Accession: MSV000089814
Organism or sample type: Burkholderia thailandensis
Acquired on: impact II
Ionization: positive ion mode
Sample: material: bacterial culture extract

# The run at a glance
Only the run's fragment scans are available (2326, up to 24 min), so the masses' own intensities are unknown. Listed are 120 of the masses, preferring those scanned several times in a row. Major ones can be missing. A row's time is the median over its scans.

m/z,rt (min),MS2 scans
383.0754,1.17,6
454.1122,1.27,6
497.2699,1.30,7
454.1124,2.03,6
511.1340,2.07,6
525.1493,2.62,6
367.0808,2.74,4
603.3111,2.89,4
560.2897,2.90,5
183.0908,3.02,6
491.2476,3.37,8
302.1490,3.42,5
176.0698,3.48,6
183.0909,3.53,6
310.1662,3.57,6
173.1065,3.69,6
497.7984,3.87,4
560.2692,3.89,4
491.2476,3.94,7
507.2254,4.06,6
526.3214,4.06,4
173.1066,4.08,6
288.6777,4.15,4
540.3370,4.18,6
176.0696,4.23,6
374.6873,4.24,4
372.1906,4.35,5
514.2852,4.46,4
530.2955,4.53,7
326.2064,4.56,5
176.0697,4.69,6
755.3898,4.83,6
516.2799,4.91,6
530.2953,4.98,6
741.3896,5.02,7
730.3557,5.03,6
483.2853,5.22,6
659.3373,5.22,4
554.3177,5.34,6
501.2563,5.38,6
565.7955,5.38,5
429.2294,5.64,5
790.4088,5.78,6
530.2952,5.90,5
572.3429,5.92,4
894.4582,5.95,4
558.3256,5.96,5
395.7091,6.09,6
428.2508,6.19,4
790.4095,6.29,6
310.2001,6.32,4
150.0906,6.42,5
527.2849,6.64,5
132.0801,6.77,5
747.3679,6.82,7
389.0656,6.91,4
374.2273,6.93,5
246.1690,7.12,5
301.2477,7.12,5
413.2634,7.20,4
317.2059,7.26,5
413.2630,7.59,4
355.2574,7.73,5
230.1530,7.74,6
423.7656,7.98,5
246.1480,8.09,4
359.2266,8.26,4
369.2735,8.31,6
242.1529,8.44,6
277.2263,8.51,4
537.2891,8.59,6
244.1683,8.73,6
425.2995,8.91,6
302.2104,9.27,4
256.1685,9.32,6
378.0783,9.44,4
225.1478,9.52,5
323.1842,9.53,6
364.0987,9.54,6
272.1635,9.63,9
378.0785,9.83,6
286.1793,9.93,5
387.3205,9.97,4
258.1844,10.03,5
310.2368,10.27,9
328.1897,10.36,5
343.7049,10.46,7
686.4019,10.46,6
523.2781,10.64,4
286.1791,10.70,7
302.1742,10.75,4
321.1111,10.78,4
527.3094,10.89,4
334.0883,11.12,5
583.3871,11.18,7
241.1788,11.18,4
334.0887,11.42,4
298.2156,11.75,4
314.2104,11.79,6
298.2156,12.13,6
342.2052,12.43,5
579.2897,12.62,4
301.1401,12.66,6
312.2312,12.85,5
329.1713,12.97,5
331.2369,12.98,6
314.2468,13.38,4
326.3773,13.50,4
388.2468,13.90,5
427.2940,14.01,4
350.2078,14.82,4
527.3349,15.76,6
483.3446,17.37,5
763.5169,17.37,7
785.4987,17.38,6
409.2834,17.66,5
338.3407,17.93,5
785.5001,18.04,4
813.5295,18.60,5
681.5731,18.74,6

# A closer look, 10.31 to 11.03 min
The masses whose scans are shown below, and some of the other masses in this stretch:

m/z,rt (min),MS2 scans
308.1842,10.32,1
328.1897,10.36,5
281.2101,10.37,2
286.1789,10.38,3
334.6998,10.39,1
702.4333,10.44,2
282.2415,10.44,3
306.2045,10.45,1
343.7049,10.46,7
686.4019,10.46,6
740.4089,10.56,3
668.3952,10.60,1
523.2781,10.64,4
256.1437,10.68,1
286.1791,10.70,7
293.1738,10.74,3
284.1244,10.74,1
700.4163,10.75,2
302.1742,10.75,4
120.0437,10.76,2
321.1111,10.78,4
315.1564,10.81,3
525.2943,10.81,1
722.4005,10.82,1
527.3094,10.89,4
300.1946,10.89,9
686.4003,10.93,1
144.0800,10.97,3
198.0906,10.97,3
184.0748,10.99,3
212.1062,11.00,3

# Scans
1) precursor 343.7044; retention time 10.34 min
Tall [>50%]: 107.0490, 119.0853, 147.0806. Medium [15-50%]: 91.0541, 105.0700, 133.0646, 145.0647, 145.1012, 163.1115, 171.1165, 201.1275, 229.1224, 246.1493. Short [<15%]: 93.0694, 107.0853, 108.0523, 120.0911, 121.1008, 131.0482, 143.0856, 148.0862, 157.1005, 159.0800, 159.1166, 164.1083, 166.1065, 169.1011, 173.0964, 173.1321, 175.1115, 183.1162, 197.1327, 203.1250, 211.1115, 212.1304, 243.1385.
Small ions: 143.0856 C11H11+, 121.1008 C9H13+, 119.0853 C9H11+, 107.0853 C8H11+, 107.0490 C7H7O+, 105.0700 C8H9+, 93.0694 C7H9+, 91.0541 C7H7+. No confident formula. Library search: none.

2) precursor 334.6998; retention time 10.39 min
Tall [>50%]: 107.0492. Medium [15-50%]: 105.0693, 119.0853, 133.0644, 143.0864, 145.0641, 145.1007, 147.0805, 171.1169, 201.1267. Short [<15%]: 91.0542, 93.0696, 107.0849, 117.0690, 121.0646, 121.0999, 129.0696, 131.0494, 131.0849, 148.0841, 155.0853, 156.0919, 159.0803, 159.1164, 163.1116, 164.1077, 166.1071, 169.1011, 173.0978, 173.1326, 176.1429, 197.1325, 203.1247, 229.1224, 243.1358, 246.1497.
Small ions: 131.0849 C10H11+, 129.0696 C10H9+, 121.0646 C8H9O+, 119.0853 C9H11+, 107.0849 C8H11+, 107.0492 C7H7O+, 105.0693 C8H9+, 93.0696 C7H9+, 91.0542 C7H7+. No confident formula. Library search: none.

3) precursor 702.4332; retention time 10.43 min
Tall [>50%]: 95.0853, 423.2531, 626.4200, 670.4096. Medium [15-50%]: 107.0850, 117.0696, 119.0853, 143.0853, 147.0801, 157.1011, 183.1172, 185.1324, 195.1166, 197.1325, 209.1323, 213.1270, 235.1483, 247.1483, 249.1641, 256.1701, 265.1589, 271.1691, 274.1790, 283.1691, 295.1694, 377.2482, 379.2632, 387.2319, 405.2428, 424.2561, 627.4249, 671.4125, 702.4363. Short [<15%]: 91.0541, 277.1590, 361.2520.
Losses from the precursor: CH4O to 670.4096. Tentative formulas, best first: C43H60NO7+, score 0.61. If right, neutral C43H59NO7, [M+H]+. Under C43H60NO7+: fragments: 670.4096 C42H56NO6+, 626.4200 C41H56NO4+, 423.2531 C27H35O4+, 405.2428 C27H33O3+, 387.2319 C27H31O2+, 379.2632 C26H35O2+, 377.2482 C26H33O2+, 361.2520 C26H33O+, 295.1694 C20H23O2+, 283.1691 C19H23O2+, 277.1590 C20H21O+, 274.1790 C17H24NO2+, 271.1691 C18H23O2+, 265.1589 C19H21O+, 256.1701 C17H22NO+, 249.1641 C19H21+, 247.1483 C19H19+, 235.1483 C18H19+, 213.1270 C15H17O+, 209.1323 C16H17+, 197.1325 C15H17+, 195.1166 C15H15+, 185.1324 C14H17+, 183.1172 C14H15+, 157.1011 C12H13+, 147.0801 C10H11O+, 143.0853 C11H11+, 119.0853 C9H11+, 117.0696 C9H9+, 107.0850 C8H11+, 95.0853 C7H11+, 91.0541 C7H7+. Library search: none.

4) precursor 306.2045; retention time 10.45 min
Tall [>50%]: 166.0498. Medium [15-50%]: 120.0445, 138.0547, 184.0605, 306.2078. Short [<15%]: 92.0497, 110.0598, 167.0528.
Ion formula probably C18H28NO3+.
Assigned peaks:
- m/z 92.0497 C6H6N+
- m/z 110.0598 C6H8NO+
- m/z 120.0445 C7H6NO+
- m/z 138.0547 C7H8NO2+
- m/z 166.0498 C8H8NO3+
- m/z 306.2078 C18H28NO3+ precursor

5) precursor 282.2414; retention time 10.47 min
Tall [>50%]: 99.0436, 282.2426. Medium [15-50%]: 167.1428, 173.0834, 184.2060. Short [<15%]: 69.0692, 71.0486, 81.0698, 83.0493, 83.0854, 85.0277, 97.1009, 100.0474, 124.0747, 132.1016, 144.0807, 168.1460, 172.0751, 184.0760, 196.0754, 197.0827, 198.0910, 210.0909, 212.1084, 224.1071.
Ion formula probably C17H32NO2+.
Assigned peaks:
- m/z 69.0692 C5H9+
- m/z 71.0486 C4H7O+
- m/z 83.0493 C5H7O+
- m/z 83.0854 C6H11+
- m/z 97.1009 C7H13+
- m/z 99.0436 C5H7O2+
- m/z 124.0747 C7H10NO+
- m/z 167.1428 C11H19O+
- m/z 184.2060 C12H26N+
- m/z 282.2426 C17H32NO2+ precursor

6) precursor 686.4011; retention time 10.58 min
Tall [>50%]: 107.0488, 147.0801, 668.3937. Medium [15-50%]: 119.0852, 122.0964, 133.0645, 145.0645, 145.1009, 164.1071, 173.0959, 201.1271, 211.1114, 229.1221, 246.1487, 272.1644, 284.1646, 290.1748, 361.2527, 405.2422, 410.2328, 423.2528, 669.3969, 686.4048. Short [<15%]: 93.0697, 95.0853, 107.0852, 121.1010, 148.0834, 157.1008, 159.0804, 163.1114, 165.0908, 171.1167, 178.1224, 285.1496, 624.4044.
Losses from the precursor: H2O to 668.3937. Tentative formulas, best first: C42H56NO7+, score 0.53. If right, neutral C42H55NO7, [M+H]+. Under C42H56NO7+: peaks explained: 668.3937 C42H54NO6+, 624.4044 C41H54NO4+, 423.2528 C27H35O4+, 410.2328 C25H32NO4+, 405.2422 C27H33O3+, 361.2527 C26H33O+, 290.1748 C17H24NO3+, 284.1646 C18H22NO2+, 272.1644 C17H22NO2+, 246.1487 C15H20NO2+, 229.1221 C15H17O2+, 211.1114 C15H15O+, 201.1271 C14H17O+, 178.1224 C11H16NO+, 173.0959 C12H13O+, 171.1167 C13H15+, 165.0908 C10H13O2+, 164.1071 C10H14NO+, 163.1114 C11H15O+, 159.0804 C11H11O+, 157.1008 C12H13+, 147.0801 C10H11O+, 145.1009 C11H13+, 145.0645 C10H9O+, 133.0645 C9H9O+, 122.0964 C8H12N+, 121.1010 C9H13+, 119.0852 C9H11+, 107.0852 C8H11+, 107.0488 C7H7O+, 95.0853 C7H11+, 93.0697 C7H9+. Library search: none.

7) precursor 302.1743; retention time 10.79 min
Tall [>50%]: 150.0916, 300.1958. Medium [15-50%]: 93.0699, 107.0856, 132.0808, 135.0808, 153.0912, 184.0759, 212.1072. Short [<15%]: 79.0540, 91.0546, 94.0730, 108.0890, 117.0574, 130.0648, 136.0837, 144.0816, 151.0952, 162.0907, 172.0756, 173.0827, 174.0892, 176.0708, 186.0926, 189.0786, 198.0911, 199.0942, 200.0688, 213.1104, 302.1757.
Ion C18H24NO3+, likely [M+H]+ of C18H23NO3; structure open.
Assigned peaks:
- m/z 79.0540 C6H7+
- m/z 91.0546 C7H7+
- m/z 93.0699 C7H9+
- m/z 107.0856 C8H11+
- m/z 130.0648 C9H8N+
- m/z 132.0808 C9H10N+
- m/z 135.0808 C9H11O+
- m/z 144.0816 C10H10N+
- m/z 150.0916 C9H12NO+
- m/z 153.0912 C9H13O2+
- m/z 162.0907 C10H12NO+
- m/z 172.0756 C11H10NO+
- m/z 184.0759 C12H10NO+
- m/z 198.0911 C13H12NO+
- m/z 212.1072 C14H14NO+
- m/z 302.1757 C18H24NO3+ precursor

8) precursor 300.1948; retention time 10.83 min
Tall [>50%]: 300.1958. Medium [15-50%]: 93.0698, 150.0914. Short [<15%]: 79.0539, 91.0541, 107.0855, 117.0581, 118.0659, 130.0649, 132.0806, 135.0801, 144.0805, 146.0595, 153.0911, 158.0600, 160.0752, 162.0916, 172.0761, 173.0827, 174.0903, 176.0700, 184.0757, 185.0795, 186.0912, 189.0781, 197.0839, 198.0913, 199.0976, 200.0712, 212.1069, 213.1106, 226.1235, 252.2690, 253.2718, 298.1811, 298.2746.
Tentative formulas, best first: C19H26NO2+, score 0.81. If right, neutral C19H25NO2, [M+H]+. Under C19H26NO2+: assigned ions: 212.1069 C14H14NO+, 200.0712 C12H10NO2+, 198.0913 C13H12NO+, 186.0912 C12H12NO+, 184.0757 C12H10NO+, 176.0700 C10H10NO2+, 174.0903 C11H12NO+, 172.0761 C11H10NO+, 162.0916 C10H12NO+, 160.0752 C10H10NO+, 158.0600 C10H8NO+, 153.0911 C9H13O2+, 150.0914 C9H12NO+, 146.0595 C9H8NO+, 144.0805 C10H10N+, 135.0801 C9H11O+, 132.0806 C9H10N+, 130.0649 C9H8N+, 118.0659 C8H8N+, 107.0855 C8H11+, 93.0698 C7H9+, 91.0541 C7H7+, 79.0539 C6H7+. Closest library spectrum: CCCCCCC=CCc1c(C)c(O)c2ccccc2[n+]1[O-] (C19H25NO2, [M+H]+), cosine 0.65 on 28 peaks; too weak to name it. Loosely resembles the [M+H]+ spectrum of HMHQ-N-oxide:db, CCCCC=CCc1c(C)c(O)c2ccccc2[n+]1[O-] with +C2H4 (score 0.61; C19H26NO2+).

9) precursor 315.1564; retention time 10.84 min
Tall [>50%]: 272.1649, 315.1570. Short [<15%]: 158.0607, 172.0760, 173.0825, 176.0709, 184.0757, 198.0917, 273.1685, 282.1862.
Ion formula probably C17H24NaO4+. This ion alone may not settle the call.

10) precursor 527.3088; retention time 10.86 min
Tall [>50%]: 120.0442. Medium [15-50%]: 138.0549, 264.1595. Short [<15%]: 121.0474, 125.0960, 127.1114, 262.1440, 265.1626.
Ion formula probably C30H43N2O6+.
Chance of each structure for C15H21NO3 [2M+H]+:
- N-octanoylanthranilic acid, CCCCCCCC(=O)Nc1ccccc1C(=O)O: 26%
- octanoyl 2-aminobenzoate, CCCCCCCC(=O)OC(=O)c1ccccc1N: 5%
- something else: 69%
Assigned peaks:
- m/z 120.0442 C7H6NO+
- m/z 125.0960 C8H13O+
- m/z 138.0549 C7H8NO2+
- m/z 262.1440 C15H20NO3+
- m/z 264.1595 C15H22NO3+

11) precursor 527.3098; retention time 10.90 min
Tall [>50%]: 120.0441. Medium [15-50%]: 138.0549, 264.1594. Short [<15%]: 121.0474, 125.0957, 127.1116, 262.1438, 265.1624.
Ion formula probably C30H43N2O6+.
Chance of each structure for C15H21NO3 [2M+H]+:
- N-octanoylanthranilic acid, CCCCCCCC(=O)Nc1ccccc1C(=O)O: 26%
- octanoyl 2-aminobenzoate, CCCCCCCC(=O)OC(=O)c1ccccc1N: 5%
- something else: 69%
Assigned peaks:
- m/z 120.0441 C7H6NO+
- m/z 125.0957 C8H13O+
- m/z 127.1116 C8H15O+
- m/z 138.0549 C7H8NO2+
- m/z 262.1438 C15H20NO3+
- m/z 264.1594 C15H22NO3+

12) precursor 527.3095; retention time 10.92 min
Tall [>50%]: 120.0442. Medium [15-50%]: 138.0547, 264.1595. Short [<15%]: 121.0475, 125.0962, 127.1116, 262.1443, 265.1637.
Ion formula probably C30H43N2O6+.
Chance of each structure for C15H21NO3 [2M+H]+:
- N-octanoylanthranilic acid, CCCCCCCC(=O)Nc1ccccc1C(=O)O: 26%
- octanoyl 2-aminobenzoate, CCCCCCCC(=O)OC(=O)c1ccccc1N: 5%
- something else: 69%
Assigned peaks:
- m/z 120.0442 C7H6NO+
- m/z 138.0547 C7H8NO2+
- m/z 262.1443 C15H20NO3+
- m/z 264.1595 C15H22NO3+

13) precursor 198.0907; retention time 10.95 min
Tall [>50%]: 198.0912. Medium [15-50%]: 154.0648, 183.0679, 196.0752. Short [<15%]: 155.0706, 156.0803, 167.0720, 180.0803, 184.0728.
Ion C13H12NO+, likely [M+H]+ of C13H11NO; structure open.
Assigned peaks:
- m/z 154.0648 C11H8N+
- m/z 156.0803 C11H10N+
- m/z 167.0720 C12H9N+•
- m/z 180.0803 C13H10N+
- m/z 183.0679 C12H9NO+•
- m/z 198.0912 C13H12NO+ precursor

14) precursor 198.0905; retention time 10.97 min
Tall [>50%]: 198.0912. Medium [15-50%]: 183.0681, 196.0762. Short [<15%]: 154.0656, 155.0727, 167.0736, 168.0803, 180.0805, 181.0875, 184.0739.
Ion C13H12NO+, likely [M+H]+ of C13H11NO; structure open.
Assigned peaks:
- m/z 154.0656 C11H8N+
- m/z 155.0727 C11H9N+•
- m/z 167.0736 C12H9N+•
- m/z 168.0803 C12H10N+
- m/z 180.0805 C13H10N+
- m/z 183.0681 C12H9NO+•
- m/z 198.0912 C13H12NO+ precursor

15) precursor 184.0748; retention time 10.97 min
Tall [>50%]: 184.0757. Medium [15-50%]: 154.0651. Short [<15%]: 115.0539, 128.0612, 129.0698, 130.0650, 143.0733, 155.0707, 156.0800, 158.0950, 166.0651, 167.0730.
Tentatively Phenoxazine, c1ccc2c(c1)Nc1ccccc1O2 or a related isomer (C12H9NO, [M+H]+).
Chance of each structure for C12H9NO [M+H]+:
- Phenoxazine, c1ccc2c(c1)Nc1ccccc1O2: 44%
- something else: 56%
Assigned peaks:
- m/z 115.0539 C9H7+
- m/z 128.0612 C10H8+•
- m/z 129.0698 C10H9+
- m/z 130.0650 C9H8N+
- m/z 143.0733 C10H9N+•
- m/z 154.0651 C11H8N+
- m/z 156.0800 C11H10N+
- m/z 166.0651 C12H8N+
- m/z 167.0730 C12H9N+•
- m/z 184.0757 C12H10NO+ precursor

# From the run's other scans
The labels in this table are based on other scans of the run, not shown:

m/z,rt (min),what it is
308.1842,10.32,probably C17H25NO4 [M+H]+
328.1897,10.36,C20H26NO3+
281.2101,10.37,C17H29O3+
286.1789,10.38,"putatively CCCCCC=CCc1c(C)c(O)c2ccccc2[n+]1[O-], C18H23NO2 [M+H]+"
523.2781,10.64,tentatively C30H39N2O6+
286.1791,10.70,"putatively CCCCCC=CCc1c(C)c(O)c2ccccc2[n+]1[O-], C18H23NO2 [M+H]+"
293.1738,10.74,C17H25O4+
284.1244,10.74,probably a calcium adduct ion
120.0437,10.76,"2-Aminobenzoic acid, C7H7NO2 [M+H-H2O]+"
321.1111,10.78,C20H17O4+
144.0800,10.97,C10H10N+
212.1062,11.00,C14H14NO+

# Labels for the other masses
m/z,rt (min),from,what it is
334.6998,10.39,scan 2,not assigned
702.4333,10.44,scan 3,not assigned
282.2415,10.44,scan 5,tentatively C17H32NO2+
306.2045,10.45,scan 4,tentatively C18H28NO3+
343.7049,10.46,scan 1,not assigned
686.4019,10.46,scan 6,not assigned
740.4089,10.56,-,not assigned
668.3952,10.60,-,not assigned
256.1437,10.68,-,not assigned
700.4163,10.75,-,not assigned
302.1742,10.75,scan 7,probably C18H23NO3 [M+H]+
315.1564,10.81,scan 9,tentatively C17H24NaO4+
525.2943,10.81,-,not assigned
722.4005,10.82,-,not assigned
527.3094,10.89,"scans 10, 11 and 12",tentatively C30H43N2O6+
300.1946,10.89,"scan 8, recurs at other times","not assigned (perhaps background, or a peak's tail)"
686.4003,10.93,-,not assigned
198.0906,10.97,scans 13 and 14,probably C13H11NO [M+H]+
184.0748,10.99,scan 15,"tentatively Phenoxazine or an isomer, C12H9NO [M+H]+"